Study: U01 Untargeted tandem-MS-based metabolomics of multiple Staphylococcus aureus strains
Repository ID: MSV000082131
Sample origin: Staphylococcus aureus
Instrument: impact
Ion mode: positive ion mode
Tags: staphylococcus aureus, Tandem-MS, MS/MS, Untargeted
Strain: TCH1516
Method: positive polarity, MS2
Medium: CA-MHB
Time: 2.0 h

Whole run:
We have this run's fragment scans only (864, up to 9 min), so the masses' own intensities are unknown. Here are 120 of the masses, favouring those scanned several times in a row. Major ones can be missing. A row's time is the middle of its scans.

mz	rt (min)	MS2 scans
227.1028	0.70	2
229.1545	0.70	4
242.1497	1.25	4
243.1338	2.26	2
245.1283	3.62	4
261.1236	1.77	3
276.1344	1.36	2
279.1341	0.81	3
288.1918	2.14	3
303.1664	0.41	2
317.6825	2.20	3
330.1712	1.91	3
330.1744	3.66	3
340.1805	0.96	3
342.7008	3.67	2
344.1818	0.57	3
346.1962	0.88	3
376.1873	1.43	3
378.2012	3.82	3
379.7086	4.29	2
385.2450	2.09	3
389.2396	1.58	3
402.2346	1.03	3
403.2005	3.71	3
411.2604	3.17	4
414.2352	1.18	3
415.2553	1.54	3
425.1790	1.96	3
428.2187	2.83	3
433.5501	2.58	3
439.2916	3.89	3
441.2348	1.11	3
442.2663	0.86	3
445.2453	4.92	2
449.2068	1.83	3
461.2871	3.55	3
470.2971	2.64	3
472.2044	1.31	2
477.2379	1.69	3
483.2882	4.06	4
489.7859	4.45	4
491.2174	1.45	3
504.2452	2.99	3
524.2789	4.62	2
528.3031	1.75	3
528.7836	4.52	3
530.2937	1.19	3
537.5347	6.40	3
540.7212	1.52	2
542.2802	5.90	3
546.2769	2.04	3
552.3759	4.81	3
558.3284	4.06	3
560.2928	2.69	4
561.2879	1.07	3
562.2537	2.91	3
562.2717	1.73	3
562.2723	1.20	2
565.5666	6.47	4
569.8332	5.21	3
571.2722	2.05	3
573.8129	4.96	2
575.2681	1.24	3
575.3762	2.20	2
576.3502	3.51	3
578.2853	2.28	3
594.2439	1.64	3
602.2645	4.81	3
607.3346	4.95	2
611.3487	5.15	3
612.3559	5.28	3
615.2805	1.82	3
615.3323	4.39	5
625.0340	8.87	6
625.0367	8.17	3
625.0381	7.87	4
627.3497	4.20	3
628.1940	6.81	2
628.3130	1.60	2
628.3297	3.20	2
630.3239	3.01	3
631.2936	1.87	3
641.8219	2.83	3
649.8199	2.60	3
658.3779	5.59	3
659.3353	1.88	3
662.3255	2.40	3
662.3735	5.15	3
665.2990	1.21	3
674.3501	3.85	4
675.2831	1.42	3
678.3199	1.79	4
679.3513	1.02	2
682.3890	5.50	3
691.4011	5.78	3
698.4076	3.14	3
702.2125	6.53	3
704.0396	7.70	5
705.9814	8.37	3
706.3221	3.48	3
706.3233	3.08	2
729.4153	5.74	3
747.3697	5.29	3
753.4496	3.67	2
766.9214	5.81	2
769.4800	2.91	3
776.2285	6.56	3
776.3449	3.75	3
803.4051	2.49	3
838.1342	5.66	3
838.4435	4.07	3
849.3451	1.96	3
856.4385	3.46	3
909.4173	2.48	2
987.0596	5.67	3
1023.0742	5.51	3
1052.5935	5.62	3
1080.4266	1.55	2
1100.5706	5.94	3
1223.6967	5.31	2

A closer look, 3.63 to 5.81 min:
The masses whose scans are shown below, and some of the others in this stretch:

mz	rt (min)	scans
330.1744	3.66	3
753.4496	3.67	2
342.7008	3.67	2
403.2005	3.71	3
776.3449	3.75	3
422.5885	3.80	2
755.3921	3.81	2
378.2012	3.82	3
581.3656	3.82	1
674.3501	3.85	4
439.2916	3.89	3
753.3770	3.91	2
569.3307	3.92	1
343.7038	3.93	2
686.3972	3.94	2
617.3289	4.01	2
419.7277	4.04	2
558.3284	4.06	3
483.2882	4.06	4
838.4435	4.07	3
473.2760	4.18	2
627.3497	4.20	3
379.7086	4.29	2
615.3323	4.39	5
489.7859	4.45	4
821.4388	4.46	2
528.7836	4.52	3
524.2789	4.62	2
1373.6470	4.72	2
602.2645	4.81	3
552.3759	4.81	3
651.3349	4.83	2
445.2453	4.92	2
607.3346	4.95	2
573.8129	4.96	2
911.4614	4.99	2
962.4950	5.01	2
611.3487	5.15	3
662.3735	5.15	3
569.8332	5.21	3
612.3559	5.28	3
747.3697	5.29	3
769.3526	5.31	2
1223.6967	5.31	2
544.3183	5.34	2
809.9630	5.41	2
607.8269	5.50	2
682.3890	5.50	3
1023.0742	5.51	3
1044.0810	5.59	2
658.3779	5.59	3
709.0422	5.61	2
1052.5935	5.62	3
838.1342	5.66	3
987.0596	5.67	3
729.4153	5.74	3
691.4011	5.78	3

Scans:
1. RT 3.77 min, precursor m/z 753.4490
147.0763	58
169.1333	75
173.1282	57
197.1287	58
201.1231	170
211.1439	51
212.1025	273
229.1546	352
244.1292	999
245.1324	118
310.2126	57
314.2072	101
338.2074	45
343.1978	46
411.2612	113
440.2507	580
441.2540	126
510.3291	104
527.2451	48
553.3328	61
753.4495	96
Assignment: Likely formula C35H60N8O10 ([M+H]+, ion C35H61N8O10+).
Peak assignments:
- m/z 753.4495 C35H61N8O10+ precursor
- m/z 527.2451 C22H35N6O9+
- m/z 229.1546 C11H21N2O3+
- m/z 212.1025 C9H14N3O3+
- m/z 211.1439 C11H19N2O2+
- m/z 201.1231 C9H17N2O3+
- m/z 197.1287 C10H17N2O2+
- m/z 173.1282 C8H17N2O2+
- m/z 169.1333 C9H17N2O+
- m/z 147.0763 C5H11N2O3+

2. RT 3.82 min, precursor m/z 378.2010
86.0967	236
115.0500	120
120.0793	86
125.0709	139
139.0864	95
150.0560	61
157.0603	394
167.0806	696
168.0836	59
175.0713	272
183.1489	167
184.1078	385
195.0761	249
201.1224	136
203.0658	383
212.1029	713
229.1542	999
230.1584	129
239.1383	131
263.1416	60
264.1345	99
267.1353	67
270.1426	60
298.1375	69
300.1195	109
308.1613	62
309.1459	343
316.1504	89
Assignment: Probably not a sample metabolite as such: magnesium adduct ion, MgC18H30N2O5+.

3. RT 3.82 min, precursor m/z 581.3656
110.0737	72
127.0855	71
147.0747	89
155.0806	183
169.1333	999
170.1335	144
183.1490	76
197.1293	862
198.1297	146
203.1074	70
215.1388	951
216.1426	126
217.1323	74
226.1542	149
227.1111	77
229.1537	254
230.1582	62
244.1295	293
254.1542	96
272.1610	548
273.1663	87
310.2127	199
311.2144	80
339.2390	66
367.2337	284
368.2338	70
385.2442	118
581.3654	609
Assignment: Tentatively CC(C)CC(NC(=O)C(NC(=O)C1CCCN1)C(C)C)C(=O)NCC(=O)N1CCCC1C(=O)NC(C(=O)O)C(C)C or a related isomer (C28H48N6O7, [M+H]+). Class: Polypeptides.
Peak assignments:
- m/z 581.3654 C28H49N6O7+ precursor
- m/z 367.2337 C18H31N4O4+
- m/z 254.1542 C17H20NO+
- m/z 229.1537 C11H21N2O3+
- m/z 226.1542 C11H20N3O2+
- m/z 217.1323 C13H17N2O+
- m/z 215.1388 C10H19N2O3+
- m/z 203.1074 C13H15O2+
- m/z 183.1490 C10H19N2O+
- m/z 169.1333 C9H17N2O+
- m/z 155.0806 C7H11N2O2+
- m/z 147.0747 C5H11N2O3+
- m/z 127.0855 C6H11N2O+
Possible structures for C28H48N6O7 [M+H]+ (probability):
- CC(C)CC(NC(=O)C(NC(=O)C1CCCN1)C(C)C)C(=O)NCC(=O)N1CCCC1C(=O)NC(C(=O)O)C(C)C, p=19%
- none of these, p=81%

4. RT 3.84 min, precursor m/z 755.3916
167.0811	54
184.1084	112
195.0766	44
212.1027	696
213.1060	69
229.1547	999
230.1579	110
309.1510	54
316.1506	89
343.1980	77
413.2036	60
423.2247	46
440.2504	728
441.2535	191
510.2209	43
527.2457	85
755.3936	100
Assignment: Likely formula C33H54N8O12 ([M+H]+, ion C33H55N8O12+).
Peak assignments:
- m/z 755.3936 C33H55N8O12+ precursor
- m/z 510.2209 C22H32N5O9+
- m/z 229.1547 C11H21N2O3+
- m/z 212.1027 C9H14N3O3+
- m/z 195.0766 C9H11N2O3+
- m/z 167.0811 C8H11N2O2+

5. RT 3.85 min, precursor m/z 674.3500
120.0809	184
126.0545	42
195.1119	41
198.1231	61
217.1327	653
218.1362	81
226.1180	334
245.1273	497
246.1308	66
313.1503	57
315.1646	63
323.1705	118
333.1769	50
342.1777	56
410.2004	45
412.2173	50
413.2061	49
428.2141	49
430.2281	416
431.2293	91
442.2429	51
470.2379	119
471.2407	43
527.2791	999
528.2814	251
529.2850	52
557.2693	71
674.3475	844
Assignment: [M+H]+ of C32H47N7O9; probably CC(C)C(NC(=O)C(CO)NC(=O)C(CCC(N)=O)NC(=O)C1CCCN1C(=O)C1CCCN1C(=O)C(N)Cc1ccccc1)C(=O)O or a near isomer. Class: Polypeptides.
Peak assignments:
- m/z 674.3475 C32H48N7O9+ precursor
- m/z 413.2061 C23H29N2O5+
- m/z 412.2173 C18H30N5O6+
- m/z 245.1273 C14H17N2O2+
- m/z 226.1180 C10H16N3O3+
- m/z 217.1327 C13H17N2O+
- m/z 198.1231 C9H16N3O2+
- m/z 195.1119 C10H15N2O2+
- m/z 126.0545 C6H8NO2+
- m/z 120.0809 C8H10N+

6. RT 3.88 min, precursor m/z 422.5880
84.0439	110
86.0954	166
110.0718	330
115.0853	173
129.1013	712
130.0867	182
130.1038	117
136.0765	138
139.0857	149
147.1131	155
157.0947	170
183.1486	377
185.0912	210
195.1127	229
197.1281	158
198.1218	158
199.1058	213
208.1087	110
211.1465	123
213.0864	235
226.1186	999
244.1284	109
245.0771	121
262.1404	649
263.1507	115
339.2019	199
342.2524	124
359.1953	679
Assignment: Low-mass fragments fit 130.0867 C6H12NO2+, 115.0853 C5H11N2O+, 86.0954 C5H12N+, 84.0439 C4H6NO+. Possible markers: 86.0954 (leucine or isoleucine immonium). Formula: undetermined. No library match.

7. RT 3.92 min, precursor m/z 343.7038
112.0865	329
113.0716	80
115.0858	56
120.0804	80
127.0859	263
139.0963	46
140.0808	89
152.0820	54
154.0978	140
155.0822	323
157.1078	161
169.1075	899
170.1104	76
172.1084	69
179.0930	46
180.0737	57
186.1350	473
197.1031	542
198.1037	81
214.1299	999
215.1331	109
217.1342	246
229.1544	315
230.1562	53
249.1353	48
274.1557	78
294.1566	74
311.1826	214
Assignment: Low-mass fragments fit 120.0804 C8H10N+, 115.0858 C5H11N2O+, 113.0716 C5H9N2O+. Formula: undetermined. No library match.

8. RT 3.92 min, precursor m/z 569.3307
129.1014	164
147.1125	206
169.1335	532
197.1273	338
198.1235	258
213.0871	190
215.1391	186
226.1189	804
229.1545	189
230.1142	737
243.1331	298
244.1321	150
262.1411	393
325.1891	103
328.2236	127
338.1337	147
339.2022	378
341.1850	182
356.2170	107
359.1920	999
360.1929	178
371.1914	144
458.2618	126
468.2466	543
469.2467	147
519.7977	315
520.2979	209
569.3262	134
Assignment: Formula: undetermined. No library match.

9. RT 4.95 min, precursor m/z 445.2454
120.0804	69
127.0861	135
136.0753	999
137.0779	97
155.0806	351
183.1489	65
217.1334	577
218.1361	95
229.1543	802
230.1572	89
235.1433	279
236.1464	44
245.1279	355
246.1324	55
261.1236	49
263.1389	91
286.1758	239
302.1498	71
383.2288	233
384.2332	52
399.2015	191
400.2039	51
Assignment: Precursor loses C2H6O to 399.2015. Low-mass fragments fit 120.0804 C8H10N+. Formula: undetermined. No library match.

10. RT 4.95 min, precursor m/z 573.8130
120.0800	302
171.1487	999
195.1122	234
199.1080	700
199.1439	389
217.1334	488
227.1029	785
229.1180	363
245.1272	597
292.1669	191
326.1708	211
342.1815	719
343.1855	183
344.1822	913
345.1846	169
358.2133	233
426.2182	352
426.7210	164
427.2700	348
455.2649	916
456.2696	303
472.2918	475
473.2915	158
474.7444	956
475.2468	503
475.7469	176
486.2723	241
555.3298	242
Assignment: Low-mass fragments fit 120.0800 C8H10N+. Possible markers: 120.0800 (phenylalanine immonium). Formula: undetermined. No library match.

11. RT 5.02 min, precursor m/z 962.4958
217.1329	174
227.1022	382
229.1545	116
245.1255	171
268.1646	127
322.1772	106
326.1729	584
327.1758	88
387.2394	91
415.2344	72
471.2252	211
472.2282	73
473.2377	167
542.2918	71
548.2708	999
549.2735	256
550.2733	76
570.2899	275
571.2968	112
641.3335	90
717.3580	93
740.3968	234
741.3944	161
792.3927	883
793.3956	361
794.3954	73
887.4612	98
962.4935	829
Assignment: Likely formula C48H67N9O12 ([M+H]+, ion C48H68N9O12+). Class: Carboxylic acids and derivatives.
Peak assignments:
- m/z 962.4935 C48H68N9O12+ precursor
- m/z 887.4612 C46H63N8O10+ (C2H5NO2 lost)
- m/z 268.1646 C13H22N3O3+
- m/z 229.1545 C11H21N2O3+
- m/z 217.1329 C13H17N2O+
Possible structures for C48H67N9O12 [M+H]+ (probability):
- CC(NC(=O)C(N)C(C)C)C(=O)N1CCCC1C(=O)NC(Cc1ccccc1)C(=O)N1CCCC1C(=O)NC(CCC(=O)O)C(=O)NC(C(=O)NC(Cc1ccccc1)C(=O)NCC(=O)O)C(C)C (in silico), p=14%
- none of these, p=86%

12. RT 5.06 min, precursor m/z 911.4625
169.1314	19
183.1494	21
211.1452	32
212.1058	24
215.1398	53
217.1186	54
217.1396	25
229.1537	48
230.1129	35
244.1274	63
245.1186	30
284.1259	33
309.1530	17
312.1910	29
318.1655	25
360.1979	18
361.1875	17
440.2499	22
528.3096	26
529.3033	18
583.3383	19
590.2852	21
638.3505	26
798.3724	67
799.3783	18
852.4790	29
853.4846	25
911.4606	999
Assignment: Likely formula C46H64N8O10 ([M+Na]+, ion C46H64N8NaO10+). Another ion of the same compound would help confirm this.
Peak assignments:
- m/z 911.4606 C46H64N8NaO10+ precursor
- m/z 212.1058 C14H14NO+
- m/z 183.1494 C10H19N2O+

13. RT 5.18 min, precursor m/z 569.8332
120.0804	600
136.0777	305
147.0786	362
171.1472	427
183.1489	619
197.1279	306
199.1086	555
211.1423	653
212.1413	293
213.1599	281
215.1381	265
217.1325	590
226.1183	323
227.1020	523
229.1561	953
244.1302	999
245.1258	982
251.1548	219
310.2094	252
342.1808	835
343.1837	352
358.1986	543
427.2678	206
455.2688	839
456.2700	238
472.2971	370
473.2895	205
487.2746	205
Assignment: Low-mass fragments fit 120.0804 C8H10N+. Possible markers: 120.0804 (phenylalanine immonium). Formula: undetermined. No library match.

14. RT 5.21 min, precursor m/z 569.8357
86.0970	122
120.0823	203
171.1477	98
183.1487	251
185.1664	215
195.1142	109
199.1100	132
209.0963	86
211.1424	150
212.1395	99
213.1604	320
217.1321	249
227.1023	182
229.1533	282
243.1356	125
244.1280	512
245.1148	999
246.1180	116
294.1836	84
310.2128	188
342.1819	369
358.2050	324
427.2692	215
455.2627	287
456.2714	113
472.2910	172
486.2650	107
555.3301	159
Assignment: Low-mass fragments fit 86.0970 C5H12N+. Formula: undetermined. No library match.

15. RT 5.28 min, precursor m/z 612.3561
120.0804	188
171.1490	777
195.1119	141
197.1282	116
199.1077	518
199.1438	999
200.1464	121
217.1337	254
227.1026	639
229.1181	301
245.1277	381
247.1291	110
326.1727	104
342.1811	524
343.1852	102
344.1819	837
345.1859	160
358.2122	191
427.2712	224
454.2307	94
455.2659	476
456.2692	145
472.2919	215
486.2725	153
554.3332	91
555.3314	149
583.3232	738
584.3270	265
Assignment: Low-mass fragments fit 120.0804 C8H10N+. Possible markers: 120.0804 (phenylalanine immonium). Formula: undetermined. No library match.

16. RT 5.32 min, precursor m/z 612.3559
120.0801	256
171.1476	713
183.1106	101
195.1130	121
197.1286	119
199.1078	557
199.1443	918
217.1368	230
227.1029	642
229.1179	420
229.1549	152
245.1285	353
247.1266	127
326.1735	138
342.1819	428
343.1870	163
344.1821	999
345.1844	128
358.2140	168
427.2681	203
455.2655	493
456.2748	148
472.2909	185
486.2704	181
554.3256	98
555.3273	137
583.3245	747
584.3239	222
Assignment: Precursor loses C2H4 to 584.3239. Low-mass fragments fit 120.0801 C8H10N+. Possible markers: 120.0801 (phenylalanine immonium). Formula: undetermined. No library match.

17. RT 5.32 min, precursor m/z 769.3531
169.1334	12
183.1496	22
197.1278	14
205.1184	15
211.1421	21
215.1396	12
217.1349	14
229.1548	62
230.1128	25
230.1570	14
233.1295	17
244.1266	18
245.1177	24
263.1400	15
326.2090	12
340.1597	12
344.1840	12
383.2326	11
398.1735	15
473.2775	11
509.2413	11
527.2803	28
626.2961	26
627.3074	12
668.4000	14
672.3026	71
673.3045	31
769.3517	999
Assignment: Likely formula C39H50N6O9 ([M+Na]+, ion C39H50N6NaO9+). Class: Polypeptides. Another ion of the same compound would help confirm this.
Peak assignments:
- m/z 769.3517 C39H50N6NaO9+ precursor
- m/z 183.1496 C10H19N2O+
- m/z 169.1334 C9H17N2O+

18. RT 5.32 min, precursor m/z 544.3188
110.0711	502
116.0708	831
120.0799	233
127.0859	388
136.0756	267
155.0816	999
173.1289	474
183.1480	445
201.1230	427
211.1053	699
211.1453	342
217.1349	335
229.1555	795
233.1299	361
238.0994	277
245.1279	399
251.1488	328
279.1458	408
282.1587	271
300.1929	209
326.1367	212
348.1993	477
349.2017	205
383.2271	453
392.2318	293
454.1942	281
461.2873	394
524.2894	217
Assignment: Low-mass fragments fit 116.0708 C5H10NO2+. Formula: undetermined. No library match.

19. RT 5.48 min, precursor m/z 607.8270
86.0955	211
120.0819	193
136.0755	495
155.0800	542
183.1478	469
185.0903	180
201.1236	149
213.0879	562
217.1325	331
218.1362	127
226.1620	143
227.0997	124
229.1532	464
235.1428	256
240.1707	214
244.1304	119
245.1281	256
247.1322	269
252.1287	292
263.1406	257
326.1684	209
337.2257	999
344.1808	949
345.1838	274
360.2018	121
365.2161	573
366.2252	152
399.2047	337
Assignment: Low-mass fragments fit 86.0955 C5H12N+. Possible markers: 86.0955 (leucine or isoleucine immonium). Formula: undetermined. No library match.

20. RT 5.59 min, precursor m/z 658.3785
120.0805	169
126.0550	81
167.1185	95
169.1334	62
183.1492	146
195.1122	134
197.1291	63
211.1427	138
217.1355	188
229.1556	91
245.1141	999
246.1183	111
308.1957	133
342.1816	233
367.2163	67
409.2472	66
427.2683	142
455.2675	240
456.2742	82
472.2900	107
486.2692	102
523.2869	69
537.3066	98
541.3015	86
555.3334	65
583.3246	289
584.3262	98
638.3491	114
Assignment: Low-mass fragments fit 167.1185 C9H15N2O+, 120.0805 C8H10N+. Possible markers: 120.0805 (phenylalanine immonium). Formula: undetermined. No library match.

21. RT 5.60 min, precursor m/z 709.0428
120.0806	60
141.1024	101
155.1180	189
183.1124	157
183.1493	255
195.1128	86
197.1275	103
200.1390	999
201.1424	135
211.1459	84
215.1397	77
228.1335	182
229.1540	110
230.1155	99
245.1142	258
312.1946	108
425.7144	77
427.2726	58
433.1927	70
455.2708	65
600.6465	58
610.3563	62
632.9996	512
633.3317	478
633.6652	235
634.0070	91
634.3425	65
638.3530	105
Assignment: Low-mass fragments fit 155.1180 C8H15N2O+, 141.1024 C7H13N2O+, 120.0806 C8H10N+. Formula: undetermined. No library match.

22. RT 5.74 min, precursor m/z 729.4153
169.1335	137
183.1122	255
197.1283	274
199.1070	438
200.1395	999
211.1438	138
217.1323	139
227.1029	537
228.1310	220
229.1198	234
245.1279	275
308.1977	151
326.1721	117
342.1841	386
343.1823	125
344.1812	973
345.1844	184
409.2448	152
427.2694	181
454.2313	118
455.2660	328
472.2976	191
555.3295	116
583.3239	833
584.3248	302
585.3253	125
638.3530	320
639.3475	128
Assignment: Precursor loses C3H9NO2 to 638.3530. Formula: undetermined. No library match.

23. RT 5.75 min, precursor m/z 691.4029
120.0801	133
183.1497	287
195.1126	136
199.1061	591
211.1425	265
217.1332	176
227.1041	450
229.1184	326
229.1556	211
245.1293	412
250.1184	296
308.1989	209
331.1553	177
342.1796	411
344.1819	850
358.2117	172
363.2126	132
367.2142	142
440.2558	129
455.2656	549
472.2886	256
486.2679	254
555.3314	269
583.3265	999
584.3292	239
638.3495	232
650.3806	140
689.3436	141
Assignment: Low-mass fragments fit 120.0801 C8H10N+. Formula: undetermined. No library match.

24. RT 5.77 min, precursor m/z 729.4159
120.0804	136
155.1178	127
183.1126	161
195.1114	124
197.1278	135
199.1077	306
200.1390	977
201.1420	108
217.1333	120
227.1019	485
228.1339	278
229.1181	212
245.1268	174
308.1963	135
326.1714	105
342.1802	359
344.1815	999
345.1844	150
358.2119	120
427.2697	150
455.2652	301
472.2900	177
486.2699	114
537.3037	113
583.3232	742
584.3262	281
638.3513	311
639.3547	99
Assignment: Precursor loses C3H9NO2 to 638.3513. Low-mass fragments fit 120.0804 C8H10N+. Formula: undetermined. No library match.

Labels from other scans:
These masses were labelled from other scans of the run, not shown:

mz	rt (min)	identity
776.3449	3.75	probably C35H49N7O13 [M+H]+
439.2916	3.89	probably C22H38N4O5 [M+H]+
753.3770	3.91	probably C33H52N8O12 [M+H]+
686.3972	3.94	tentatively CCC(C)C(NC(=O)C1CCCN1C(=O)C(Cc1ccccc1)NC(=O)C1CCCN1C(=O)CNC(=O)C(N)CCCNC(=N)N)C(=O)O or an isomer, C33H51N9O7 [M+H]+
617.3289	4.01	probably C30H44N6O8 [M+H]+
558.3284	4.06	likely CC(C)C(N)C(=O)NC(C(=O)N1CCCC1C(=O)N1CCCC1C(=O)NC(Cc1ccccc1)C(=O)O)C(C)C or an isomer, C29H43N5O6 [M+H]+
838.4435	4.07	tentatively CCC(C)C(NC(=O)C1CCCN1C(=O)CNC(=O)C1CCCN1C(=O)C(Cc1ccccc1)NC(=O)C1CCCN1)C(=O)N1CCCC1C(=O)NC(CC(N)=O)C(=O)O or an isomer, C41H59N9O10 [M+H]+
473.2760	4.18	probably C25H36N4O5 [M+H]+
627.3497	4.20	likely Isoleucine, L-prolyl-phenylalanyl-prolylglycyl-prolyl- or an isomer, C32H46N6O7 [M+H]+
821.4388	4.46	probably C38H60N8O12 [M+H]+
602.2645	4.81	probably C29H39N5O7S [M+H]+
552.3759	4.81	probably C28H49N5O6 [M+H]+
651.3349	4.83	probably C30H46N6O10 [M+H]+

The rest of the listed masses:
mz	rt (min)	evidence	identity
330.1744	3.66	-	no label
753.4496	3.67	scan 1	probably C35H60N8O10 [M+H]+
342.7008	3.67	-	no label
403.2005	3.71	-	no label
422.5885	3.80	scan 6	no label
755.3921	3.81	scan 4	probably C33H54N8O12 [M+H]+
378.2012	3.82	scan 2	probably a magnesium adduct ion
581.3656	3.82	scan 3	tentatively CC(C)CC(NC(=O)C(NC(=O)C1CCCN1)C(C)C)C(=O)NCC(=O)N1CCCC1C(=O)NC(C(=O)O)C(C)C or an isomer, C28H48N6O7 [M+H]+
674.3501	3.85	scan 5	likely CC(C)C(NC(=O)C(CO)NC(=O)C(CCC(N)=O)NC(=O)C1CCCN1C(=O)C1CCCN1C(=O)C(N)Cc1ccccc1)C(=O)O or an isomer, C32H47N7O9 [M+H]+
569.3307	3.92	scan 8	no label
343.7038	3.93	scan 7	no label
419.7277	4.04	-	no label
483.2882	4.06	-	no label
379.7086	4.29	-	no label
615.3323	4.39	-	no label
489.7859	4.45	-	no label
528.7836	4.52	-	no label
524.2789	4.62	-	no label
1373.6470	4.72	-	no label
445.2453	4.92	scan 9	no label
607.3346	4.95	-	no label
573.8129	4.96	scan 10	no label
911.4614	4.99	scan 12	probably C46H64N8O10 [M+Na]+
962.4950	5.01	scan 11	probably C48H67N9O12 [M+H]+
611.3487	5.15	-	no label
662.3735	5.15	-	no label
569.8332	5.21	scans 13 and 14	no label
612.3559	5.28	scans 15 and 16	no label
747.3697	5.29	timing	probably [M+H]+ of the molecule that gives 769.3526 (C39H50N6O9)
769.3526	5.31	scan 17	probably C39H50N6O9 [M+Na]+
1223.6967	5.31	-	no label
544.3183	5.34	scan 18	no label
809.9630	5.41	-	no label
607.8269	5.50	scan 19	no label
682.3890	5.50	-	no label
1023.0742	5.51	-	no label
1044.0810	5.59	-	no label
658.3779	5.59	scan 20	no label
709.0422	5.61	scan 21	no label
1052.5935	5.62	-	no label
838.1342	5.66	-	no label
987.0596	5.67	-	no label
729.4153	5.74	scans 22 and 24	no label
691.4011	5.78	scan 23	no label

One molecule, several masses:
- At 5.31 min, 2 masses probably come from one molecule, C39H50N6O9: 769.3526 [M+Na]+ and 747.3697 [M+H]+.